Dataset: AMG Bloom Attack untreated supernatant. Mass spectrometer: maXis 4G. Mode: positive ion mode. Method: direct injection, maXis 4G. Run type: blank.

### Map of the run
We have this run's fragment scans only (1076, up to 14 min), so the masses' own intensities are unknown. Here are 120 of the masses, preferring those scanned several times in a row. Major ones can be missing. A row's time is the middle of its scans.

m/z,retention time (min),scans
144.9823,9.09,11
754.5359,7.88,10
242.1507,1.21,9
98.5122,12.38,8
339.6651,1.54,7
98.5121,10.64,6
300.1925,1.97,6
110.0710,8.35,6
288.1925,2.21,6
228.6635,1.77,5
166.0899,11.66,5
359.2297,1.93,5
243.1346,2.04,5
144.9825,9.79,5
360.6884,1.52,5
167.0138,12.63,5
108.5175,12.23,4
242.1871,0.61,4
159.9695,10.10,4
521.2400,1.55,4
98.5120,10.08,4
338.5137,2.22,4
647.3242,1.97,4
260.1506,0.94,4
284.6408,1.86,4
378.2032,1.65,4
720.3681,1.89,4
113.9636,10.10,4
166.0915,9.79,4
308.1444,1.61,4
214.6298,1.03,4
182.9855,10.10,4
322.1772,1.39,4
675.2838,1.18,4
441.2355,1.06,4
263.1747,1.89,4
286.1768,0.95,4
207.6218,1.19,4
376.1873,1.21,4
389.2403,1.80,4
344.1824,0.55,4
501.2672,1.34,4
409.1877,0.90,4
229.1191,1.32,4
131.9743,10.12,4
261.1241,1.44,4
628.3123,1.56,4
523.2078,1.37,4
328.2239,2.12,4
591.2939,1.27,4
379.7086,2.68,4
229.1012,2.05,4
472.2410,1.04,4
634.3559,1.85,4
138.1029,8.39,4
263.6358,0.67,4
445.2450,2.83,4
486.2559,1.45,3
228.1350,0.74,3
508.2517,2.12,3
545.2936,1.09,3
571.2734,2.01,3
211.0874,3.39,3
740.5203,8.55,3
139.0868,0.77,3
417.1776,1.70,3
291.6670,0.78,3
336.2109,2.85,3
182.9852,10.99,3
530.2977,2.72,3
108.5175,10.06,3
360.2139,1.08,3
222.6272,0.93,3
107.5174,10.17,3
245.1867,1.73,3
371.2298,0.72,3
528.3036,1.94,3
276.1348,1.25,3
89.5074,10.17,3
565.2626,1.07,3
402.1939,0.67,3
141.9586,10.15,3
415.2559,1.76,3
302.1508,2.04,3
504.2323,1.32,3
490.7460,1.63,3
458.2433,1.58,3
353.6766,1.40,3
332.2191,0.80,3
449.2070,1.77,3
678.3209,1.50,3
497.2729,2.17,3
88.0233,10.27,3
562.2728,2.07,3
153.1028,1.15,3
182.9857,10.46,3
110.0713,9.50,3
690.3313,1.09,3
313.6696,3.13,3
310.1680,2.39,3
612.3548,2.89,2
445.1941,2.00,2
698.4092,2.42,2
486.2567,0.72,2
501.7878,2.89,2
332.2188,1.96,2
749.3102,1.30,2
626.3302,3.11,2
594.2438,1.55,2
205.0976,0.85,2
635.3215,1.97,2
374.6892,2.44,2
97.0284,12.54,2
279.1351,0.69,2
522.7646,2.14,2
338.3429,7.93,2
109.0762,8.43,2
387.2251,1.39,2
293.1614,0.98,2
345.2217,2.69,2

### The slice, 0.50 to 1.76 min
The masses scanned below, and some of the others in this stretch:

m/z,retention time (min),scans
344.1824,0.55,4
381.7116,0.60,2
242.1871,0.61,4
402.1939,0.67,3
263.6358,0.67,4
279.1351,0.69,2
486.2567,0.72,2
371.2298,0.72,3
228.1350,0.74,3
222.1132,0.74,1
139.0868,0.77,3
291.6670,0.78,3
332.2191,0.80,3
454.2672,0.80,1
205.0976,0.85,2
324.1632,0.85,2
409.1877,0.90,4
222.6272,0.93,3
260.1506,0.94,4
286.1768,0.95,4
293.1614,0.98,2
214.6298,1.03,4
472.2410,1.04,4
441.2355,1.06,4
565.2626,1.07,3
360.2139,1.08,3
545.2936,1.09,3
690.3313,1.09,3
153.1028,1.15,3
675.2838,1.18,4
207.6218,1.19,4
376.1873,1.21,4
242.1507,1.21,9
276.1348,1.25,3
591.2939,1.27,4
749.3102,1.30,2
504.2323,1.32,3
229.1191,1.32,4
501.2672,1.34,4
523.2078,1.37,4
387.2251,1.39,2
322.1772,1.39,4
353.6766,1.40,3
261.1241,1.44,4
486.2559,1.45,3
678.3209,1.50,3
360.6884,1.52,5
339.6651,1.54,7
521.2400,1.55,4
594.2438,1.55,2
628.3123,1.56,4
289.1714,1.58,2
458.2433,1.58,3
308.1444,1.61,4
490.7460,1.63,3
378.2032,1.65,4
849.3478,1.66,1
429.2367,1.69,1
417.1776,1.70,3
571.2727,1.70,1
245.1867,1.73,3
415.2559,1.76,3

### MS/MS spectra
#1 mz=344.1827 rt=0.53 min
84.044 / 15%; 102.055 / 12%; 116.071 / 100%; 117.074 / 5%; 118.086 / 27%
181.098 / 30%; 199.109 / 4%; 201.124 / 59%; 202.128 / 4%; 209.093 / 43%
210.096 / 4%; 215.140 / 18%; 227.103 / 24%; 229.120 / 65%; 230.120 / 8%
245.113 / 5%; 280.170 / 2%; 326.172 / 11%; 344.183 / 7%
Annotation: [M+H]+ of C15H25N3O6; probably Glu-Val-Pro, CC(C)C(NC(=O)C(N)CCC(=O)O)C(=O)N1CCCC1C(=O)O or a near isomer.
Annotated peaks:
  84.044: C4H6NO+
  102.055: C4H8NO2+
  116.071: C5H10NO2+
  118.086: C5H12NO2+
  181.098: C9H13N2O2+
  201.124: C9H17N2O3+
  209.093: C10H13N2O3+
  215.140: C10H19N2O3+
  227.103: C10H15N2O4+
  229.120: C10H17N2O4+
  245.113: C10H17N2O5+ (C5H9NO lost)
  326.172: C15H24N3O5+ (H2O lost)
  344.183: C15H26N3O6+ (precursor)

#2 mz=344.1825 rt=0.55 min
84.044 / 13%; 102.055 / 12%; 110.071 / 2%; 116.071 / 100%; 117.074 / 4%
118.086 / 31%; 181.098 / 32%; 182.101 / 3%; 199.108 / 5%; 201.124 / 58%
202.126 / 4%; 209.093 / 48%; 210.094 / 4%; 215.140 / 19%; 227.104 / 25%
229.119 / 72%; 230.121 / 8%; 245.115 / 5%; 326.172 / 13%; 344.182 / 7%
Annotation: [M+H]+ of C15H25N3O6; probably Glu-Val-Pro, CC(C)C(NC(=O)C(N)CCC(=O)O)C(=O)N1CCCC1C(=O)O or a near isomer. Class: Carboxylic acids and derivatives.
Annotated peaks:
  84.044: C4H6NO+
  102.055: C4H8NO2+
  116.071: C5H10NO2+
  118.086: C5H12NO2+
  181.098: C9H13N2O2+
  199.108: C9H15N2O3+
  201.124: C9H17N2O3+
  209.093: C10H13N2O3+
  215.140: C10H19N2O3+
  227.104: C10H15N2O4+
  229.119: C10H17N2O4+
  245.115: C10H17N2O5+ (C5H9NO lost)
  326.172: C15H24N3O5+ (H2O lost)
  344.182: C15H26N3O6+ (precursor)

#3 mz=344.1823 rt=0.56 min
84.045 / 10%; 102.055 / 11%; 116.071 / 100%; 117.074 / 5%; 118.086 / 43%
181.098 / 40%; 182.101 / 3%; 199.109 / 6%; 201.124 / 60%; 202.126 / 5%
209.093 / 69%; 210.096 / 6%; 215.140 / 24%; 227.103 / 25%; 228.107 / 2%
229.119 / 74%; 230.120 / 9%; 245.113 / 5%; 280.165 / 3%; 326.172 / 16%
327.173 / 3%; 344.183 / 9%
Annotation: [M+H]+ of C15H25N3O6; probably Glu-Val-Pro, CC(C)C(NC(=O)C(N)CCC(=O)O)C(=O)N1CCCC1C(=O)O or a near isomer.
Annotated peaks:
  84.045: C4H6NO+
  102.055: C4H8NO2+
  116.071: C5H10NO2+
  118.086: C5H12NO2+
  181.098: C9H13N2O2+
  199.109: C9H15N2O3+
  201.124: C9H17N2O3+
  209.093: C10H13N2O3+
  215.140: C10H19N2O3+
  227.103: C10H15N2O4+
  229.119: C10H17N2O4+
  245.113: C10H17N2O5+ (C5H9NO lost)
  326.172: C15H24N3O5+ (H2O lost)
  344.183: C15H26N3O6+ (precursor)

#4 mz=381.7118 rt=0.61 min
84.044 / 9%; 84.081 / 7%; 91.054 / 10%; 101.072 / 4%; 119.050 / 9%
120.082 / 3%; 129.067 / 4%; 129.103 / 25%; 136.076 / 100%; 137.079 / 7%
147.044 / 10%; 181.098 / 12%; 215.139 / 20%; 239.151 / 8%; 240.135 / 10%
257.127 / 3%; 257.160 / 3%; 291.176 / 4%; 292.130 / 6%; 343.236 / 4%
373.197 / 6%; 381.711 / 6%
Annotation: By mass alone: 129.103 C6H13N2O+, 91.054 C7H7+, 84.081 C5H10N+, 84.044 C4H6NO+.

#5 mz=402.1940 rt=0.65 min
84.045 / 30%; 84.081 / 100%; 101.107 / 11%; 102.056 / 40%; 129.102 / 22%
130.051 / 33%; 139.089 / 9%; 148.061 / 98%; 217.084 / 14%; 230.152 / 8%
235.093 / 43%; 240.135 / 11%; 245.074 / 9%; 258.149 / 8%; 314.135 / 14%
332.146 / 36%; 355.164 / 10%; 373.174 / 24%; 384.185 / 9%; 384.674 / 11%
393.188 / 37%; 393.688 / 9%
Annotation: By mass alone: 130.051 C5H8NO3+, 102.056 C4H8NO2+, 101.107 C5H13N2+, 84.081 C5H10N+, 84.045 C4H6NO+.

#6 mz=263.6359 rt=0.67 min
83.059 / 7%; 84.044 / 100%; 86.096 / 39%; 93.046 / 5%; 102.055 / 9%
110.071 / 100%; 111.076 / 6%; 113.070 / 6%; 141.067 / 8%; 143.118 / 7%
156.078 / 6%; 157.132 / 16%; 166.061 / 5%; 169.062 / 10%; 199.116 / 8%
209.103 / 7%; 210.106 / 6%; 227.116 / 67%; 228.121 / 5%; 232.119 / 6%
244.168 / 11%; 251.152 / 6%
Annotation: Unknown.

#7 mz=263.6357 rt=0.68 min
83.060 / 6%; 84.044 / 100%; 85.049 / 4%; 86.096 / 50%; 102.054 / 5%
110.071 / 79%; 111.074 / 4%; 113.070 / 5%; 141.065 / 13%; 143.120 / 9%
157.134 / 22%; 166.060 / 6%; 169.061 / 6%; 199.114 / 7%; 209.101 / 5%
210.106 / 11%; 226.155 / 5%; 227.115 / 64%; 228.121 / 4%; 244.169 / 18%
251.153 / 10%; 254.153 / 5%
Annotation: Unknown.

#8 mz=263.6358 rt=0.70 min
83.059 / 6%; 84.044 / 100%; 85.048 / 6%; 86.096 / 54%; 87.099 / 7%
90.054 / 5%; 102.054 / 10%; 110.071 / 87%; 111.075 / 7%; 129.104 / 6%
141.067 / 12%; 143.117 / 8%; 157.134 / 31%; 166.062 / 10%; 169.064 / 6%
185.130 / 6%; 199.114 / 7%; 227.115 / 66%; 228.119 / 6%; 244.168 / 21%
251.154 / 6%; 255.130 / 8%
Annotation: Unassigned.

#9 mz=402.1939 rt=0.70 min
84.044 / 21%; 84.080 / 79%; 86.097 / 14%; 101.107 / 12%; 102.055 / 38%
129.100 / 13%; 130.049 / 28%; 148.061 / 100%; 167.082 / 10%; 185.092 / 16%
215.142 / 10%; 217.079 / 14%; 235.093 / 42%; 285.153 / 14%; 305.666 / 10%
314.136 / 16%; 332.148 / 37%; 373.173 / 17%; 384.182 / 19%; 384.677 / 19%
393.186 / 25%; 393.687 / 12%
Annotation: Losses from the precursor: H2O to 384.182. By mass alone: 130.049 C5H8NO3+, 102.055 C4H8NO2+, 101.107 C5H13N2+, 86.097 C5H12N+, 84.080 C5H10N+, 84.044 C4H6NO+.

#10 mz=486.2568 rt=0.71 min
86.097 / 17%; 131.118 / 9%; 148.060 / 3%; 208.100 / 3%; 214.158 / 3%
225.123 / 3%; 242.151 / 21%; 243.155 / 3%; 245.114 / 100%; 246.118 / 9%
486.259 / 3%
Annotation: Ion formula probably C21H36N5O8+.
Annotated peaks:
  86.097: C5H12N+
  131.118: C6H15N2O+
  245.114: C10H17N2O5+
  486.259: C21H36N5O8+ (precursor)

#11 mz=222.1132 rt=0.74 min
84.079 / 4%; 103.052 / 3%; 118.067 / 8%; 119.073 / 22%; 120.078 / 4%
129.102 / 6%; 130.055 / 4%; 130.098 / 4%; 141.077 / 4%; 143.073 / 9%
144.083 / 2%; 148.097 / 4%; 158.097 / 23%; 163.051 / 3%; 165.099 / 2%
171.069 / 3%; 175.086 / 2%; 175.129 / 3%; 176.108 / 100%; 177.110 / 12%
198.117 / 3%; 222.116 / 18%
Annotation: Ion formula probably C12H16NO3+. This spectrum alone may not be enough to confirm it.
Possible structures for C12H15NO3 [M+H]+ (probability):
  2-(2-oxopropylamino)-3-phenylpropanoic acid, CC(=O)CNC(Cc1ccccc1)C(=O)O (34%)
  something else (66%)
Annotated peaks:
  119.073: C8H9N+•
  158.097: C11H12N+ (CH2O2 + H2O lost)
  176.108: C11H14NO+ (CH2O2 lost)

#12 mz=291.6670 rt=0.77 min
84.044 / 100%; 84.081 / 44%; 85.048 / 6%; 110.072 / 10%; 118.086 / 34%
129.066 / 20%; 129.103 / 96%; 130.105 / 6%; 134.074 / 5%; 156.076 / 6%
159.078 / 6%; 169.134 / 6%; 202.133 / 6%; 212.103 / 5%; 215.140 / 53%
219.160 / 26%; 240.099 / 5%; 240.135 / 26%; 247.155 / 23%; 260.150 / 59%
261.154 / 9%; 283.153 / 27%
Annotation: By mass alone: 84.081 C5H10N+, 84.044 C4H6NO+.

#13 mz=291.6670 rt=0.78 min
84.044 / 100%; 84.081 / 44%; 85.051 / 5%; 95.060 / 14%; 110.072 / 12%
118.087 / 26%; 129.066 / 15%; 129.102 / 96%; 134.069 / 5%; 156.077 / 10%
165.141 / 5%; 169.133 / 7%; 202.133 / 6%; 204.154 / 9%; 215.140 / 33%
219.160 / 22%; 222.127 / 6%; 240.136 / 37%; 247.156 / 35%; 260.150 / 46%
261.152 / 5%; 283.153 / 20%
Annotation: By mass alone: 84.081 C5H10N+, 84.044 C4H6NO+.

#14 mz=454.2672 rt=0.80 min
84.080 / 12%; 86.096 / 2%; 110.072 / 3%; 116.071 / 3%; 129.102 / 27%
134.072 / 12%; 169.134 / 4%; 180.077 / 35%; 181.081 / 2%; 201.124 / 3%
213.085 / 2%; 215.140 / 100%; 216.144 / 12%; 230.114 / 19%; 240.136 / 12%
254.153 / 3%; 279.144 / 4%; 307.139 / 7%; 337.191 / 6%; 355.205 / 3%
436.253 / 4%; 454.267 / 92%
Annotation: C21H36N5O6+; most likely C21H35N5O6 as [M+H]+. No structure assigned. A better scan would help confirm this.
Annotated peaks:
  84.080: C5H10N+
  129.102: C6H13N2O+
  134.072: C7H8N3+
  180.077: C8H10N3O2+
  215.140: C10H19N2O3+
  230.114: C9H16N3O4+
  279.144: C13H19N4O3+
  307.139: C14H19N4O4+
  454.267: C21H36N5O6+ (precursor)

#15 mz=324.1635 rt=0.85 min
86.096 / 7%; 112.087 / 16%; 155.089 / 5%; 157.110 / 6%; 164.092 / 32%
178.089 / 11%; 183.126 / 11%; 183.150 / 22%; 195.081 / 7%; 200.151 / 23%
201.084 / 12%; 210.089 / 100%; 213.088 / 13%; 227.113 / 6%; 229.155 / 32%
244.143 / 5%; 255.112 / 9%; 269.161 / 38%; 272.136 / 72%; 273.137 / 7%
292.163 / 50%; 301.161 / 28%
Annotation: By mass alone: 112.087 C5H10N3+, 86.096 C5H12N+.

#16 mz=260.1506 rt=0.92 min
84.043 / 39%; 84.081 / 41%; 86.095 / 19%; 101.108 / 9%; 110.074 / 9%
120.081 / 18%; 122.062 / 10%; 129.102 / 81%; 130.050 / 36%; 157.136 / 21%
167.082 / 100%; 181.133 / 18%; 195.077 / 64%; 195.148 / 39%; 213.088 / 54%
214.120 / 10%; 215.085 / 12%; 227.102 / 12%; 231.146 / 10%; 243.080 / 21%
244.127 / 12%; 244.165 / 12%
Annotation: Ion formula probably C12H22NO5+. This spectrum alone may not be enough to confirm it. Much of the strong signal is not assigned to this ion.

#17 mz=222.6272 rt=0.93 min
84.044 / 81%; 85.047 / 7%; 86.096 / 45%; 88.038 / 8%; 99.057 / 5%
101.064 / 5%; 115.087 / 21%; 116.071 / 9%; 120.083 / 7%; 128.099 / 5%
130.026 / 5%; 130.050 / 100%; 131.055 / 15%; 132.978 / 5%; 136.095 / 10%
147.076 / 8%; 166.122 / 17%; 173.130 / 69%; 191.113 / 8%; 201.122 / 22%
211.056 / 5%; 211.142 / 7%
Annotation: Not annotated.

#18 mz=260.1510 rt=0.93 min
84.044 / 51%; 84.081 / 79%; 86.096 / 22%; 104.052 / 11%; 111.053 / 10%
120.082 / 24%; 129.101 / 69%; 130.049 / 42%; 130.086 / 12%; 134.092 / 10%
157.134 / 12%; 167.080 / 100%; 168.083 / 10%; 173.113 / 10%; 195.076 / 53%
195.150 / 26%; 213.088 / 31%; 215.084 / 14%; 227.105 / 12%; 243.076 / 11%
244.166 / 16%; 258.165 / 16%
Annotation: Ion formula probably C13H18N5O+. This spectrum alone may not be enough to confirm it.
Possible structures for C13H17N5O [M+H]+ (probability):
  1,N6-Hydroxy-epoxyoctenal-adenine, CCCCCC(O)c1cnc2c3[nH]cnc3ncn12 (50%)
  something else (50%)
Annotated peaks:
  84.044: C4H6NO+
  84.081: C5H10N+
  86.096: C5H12N+
  167.080: C6H9N5O+•
  227.105: C13H13N3O+•

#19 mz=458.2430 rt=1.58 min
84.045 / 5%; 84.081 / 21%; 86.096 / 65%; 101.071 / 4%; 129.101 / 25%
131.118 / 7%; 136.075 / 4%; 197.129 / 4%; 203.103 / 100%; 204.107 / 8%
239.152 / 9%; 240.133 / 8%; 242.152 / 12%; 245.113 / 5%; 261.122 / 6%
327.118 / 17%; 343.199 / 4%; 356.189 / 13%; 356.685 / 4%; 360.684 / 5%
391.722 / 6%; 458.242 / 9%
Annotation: By mass alone: 86.096 C5H12N+, 84.081 C5H10N+.

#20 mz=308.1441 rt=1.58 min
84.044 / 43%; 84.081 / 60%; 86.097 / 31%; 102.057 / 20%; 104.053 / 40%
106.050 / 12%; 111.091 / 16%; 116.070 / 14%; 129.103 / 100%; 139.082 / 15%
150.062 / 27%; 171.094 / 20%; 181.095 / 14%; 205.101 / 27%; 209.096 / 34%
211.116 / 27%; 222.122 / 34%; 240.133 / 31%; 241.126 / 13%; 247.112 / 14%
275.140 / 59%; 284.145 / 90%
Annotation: By mass alone: 129.103 C6H13N2O+, 116.070 C5H10NO2+, 111.091 C6H11N2+, 106.050 C3H8NO3+, 86.097 C5H12N+, 84.081 C5H10N+, 84.044 C4H6NO+.

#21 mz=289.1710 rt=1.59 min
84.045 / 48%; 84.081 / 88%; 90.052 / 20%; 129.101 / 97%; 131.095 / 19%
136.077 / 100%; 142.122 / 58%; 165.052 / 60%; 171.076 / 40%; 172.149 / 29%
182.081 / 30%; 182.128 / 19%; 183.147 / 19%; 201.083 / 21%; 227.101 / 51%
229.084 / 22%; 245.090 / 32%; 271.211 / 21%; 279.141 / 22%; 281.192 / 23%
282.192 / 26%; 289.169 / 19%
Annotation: By mass alone: 84.081 C5H10N+, 84.045 C4H6NO+.

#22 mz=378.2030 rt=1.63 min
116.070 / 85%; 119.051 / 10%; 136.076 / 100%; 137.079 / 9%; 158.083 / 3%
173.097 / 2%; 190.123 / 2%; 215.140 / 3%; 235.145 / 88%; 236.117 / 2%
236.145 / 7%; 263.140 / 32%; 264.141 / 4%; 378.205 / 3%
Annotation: [M+H]+ of C19H27N3O5; probably Tyr-Val-Pro, CC(C)C(NC(=O)C(N)Cc1ccc(O)cc1)C(=O)N1CCCC1C(=O)O or a near isomer.
Annotated peaks:
  116.070: C5H10NO2+
  136.076: C8H10NO+
  235.145: C13H19N2O2+
  263.140: C14H19N2O3+
  378.205: C19H28N3O5+ (precursor)

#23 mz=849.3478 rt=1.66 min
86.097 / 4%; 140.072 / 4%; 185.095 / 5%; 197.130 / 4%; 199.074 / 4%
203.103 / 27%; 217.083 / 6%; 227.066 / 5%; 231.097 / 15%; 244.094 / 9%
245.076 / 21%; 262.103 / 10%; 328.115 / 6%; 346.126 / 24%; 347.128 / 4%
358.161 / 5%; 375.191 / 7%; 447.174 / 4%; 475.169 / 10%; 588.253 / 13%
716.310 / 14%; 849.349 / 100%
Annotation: C33H53N8O18+; most likely C33H52N8O18 as [M+H]+. No structure assigned.
Annotated peaks:
  86.097: C5H12N+
  185.095: C11H11N3+•
  197.130: C10H17N2O2+
  199.074: C9H7N6+
  231.097: C9H15N2O5+
  262.103: C9H16N3O6+
  849.349: C33H53N8O18+ (precursor)

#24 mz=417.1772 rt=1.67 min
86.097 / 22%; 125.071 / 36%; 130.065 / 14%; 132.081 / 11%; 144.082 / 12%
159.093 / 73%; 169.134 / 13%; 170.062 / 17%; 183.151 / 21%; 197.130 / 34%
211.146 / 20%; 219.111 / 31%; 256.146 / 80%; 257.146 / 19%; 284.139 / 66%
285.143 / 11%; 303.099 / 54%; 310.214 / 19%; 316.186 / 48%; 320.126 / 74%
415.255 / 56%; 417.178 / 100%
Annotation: [M+H]+ of C20H24N4O6; probably O=C(O)CC(NC(=O)C(Cc1c[nH]c2ccccc12)NC(=O)C1CCCN1)C(=O)O or a near isomer.
Annotated peaks:
  86.097: C5H12N+
  125.071: C6H9N2O+
  130.065: C9H8N+
  132.081: C9H10N+
  159.093: C10H11N2+
  169.134: C9H17N2O+
  284.139: C16H18N3O2+
  303.099: C15H15N2O5+
  417.178: C20H25N4O6+ (precursor)

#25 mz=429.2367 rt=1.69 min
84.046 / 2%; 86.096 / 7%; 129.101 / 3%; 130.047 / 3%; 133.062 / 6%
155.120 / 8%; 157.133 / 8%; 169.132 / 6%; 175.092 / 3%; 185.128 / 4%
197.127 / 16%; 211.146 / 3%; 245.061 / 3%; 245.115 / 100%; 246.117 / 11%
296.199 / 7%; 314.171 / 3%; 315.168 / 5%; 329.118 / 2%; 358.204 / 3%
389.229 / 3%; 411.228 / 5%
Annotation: Ion formula probably C19H33N4O7+. A better scan would help confirm this.

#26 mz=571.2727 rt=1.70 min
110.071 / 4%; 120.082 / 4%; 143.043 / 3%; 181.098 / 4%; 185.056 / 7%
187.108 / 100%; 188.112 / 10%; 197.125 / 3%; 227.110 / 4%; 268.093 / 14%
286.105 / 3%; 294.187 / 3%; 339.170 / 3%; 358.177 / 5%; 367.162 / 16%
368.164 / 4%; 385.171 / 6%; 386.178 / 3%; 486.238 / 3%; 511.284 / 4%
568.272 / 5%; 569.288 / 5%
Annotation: C24H39N6O10+; most likely C24H38N6O10 as [M+H]+. No structure assigned. A better scan would help confirm this.
Annotated peaks:
  120.082: C8H10N+
  187.108: C8H15N2O3+
  268.093: C11H14N3O5+
  358.177: C19H24N3O4+
  385.171: C16H25N4O7+

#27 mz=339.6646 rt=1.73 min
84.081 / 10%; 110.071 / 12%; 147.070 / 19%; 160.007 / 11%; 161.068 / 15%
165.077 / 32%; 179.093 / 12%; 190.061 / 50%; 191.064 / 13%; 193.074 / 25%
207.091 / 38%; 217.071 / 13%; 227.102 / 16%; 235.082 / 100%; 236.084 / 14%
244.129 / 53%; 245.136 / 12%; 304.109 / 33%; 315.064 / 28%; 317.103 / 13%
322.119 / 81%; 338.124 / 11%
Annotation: By mass alone: 110.071 C5H8N3+, 84.081 C5H10N+.

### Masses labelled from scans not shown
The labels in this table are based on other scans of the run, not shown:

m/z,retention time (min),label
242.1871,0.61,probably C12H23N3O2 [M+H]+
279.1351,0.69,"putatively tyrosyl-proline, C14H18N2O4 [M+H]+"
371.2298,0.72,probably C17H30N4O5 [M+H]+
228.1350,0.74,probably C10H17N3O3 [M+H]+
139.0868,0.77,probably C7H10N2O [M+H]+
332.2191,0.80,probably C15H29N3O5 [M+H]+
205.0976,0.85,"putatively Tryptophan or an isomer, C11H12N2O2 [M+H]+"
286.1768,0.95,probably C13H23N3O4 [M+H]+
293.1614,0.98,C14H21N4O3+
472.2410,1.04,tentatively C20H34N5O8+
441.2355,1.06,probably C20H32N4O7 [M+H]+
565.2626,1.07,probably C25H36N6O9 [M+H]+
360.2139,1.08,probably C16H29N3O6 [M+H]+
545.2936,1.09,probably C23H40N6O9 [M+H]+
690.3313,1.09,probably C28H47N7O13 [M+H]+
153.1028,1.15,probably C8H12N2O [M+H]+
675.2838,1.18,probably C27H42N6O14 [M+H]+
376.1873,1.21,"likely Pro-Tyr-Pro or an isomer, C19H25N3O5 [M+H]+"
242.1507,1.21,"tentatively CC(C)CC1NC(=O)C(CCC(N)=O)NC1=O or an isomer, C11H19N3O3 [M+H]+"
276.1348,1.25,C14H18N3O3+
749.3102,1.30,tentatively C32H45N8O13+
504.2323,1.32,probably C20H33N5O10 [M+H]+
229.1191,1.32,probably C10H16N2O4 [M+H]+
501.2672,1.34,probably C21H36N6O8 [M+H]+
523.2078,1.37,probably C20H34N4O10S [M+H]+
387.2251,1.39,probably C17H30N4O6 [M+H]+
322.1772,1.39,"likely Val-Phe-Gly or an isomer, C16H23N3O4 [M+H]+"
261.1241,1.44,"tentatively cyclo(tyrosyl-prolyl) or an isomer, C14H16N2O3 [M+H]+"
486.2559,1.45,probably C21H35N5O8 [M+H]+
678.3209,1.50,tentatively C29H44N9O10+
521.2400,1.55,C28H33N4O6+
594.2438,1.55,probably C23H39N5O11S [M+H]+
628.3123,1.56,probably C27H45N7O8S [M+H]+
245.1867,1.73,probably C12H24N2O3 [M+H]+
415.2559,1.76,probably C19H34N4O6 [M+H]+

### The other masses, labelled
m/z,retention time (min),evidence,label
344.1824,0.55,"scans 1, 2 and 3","likely Glu-Val-Pro or an isomer, C15H25N3O6 [M+H]+"
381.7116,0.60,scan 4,unknown
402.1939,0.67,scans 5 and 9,unknown
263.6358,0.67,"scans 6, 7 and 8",unknown
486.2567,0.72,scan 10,tentatively C21H36N5O8+
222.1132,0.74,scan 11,tentatively C12H16NO3+
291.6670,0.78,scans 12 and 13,unknown
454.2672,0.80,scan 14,probably C21H35N5O6 [M+H]+
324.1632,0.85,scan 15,unknown
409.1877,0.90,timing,probably [2M+H]+ of the molecule that gives 205.0976 (putatively Tryptophan or an isomer)
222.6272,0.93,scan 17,unknown
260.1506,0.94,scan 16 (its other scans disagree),tentatively C12H22NO5+ (the spectrum may be mixed)
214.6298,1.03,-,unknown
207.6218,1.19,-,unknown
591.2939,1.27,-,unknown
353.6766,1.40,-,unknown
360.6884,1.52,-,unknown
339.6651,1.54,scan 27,unknown
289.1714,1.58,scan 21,unknown
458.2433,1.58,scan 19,unknown
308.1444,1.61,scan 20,unknown
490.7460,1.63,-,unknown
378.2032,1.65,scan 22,"likely Tyr-Val-Pro or an isomer, C19H27N3O5 [M+H]+"
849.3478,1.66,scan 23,probably C33H52N8O18 [M+H]+
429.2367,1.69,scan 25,tentatively C19H33N4O7+
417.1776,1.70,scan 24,"likely O=C(O)CC(NC(=O)C(Cc1c[nH]c2ccccc12)NC(=O)C1CCCN1)C(=O)O or an isomer, C20H24N4O6 [M+H]+"
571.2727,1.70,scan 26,probably C24H38N6O10 [M+H]+

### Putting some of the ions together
- At 0.85 min, 2 masses probably come from one molecule, putatively Tryptophan or an isomer (C11H12N2O2): 205.0976 [M+H]+ and 409.1877 [2M+H]+.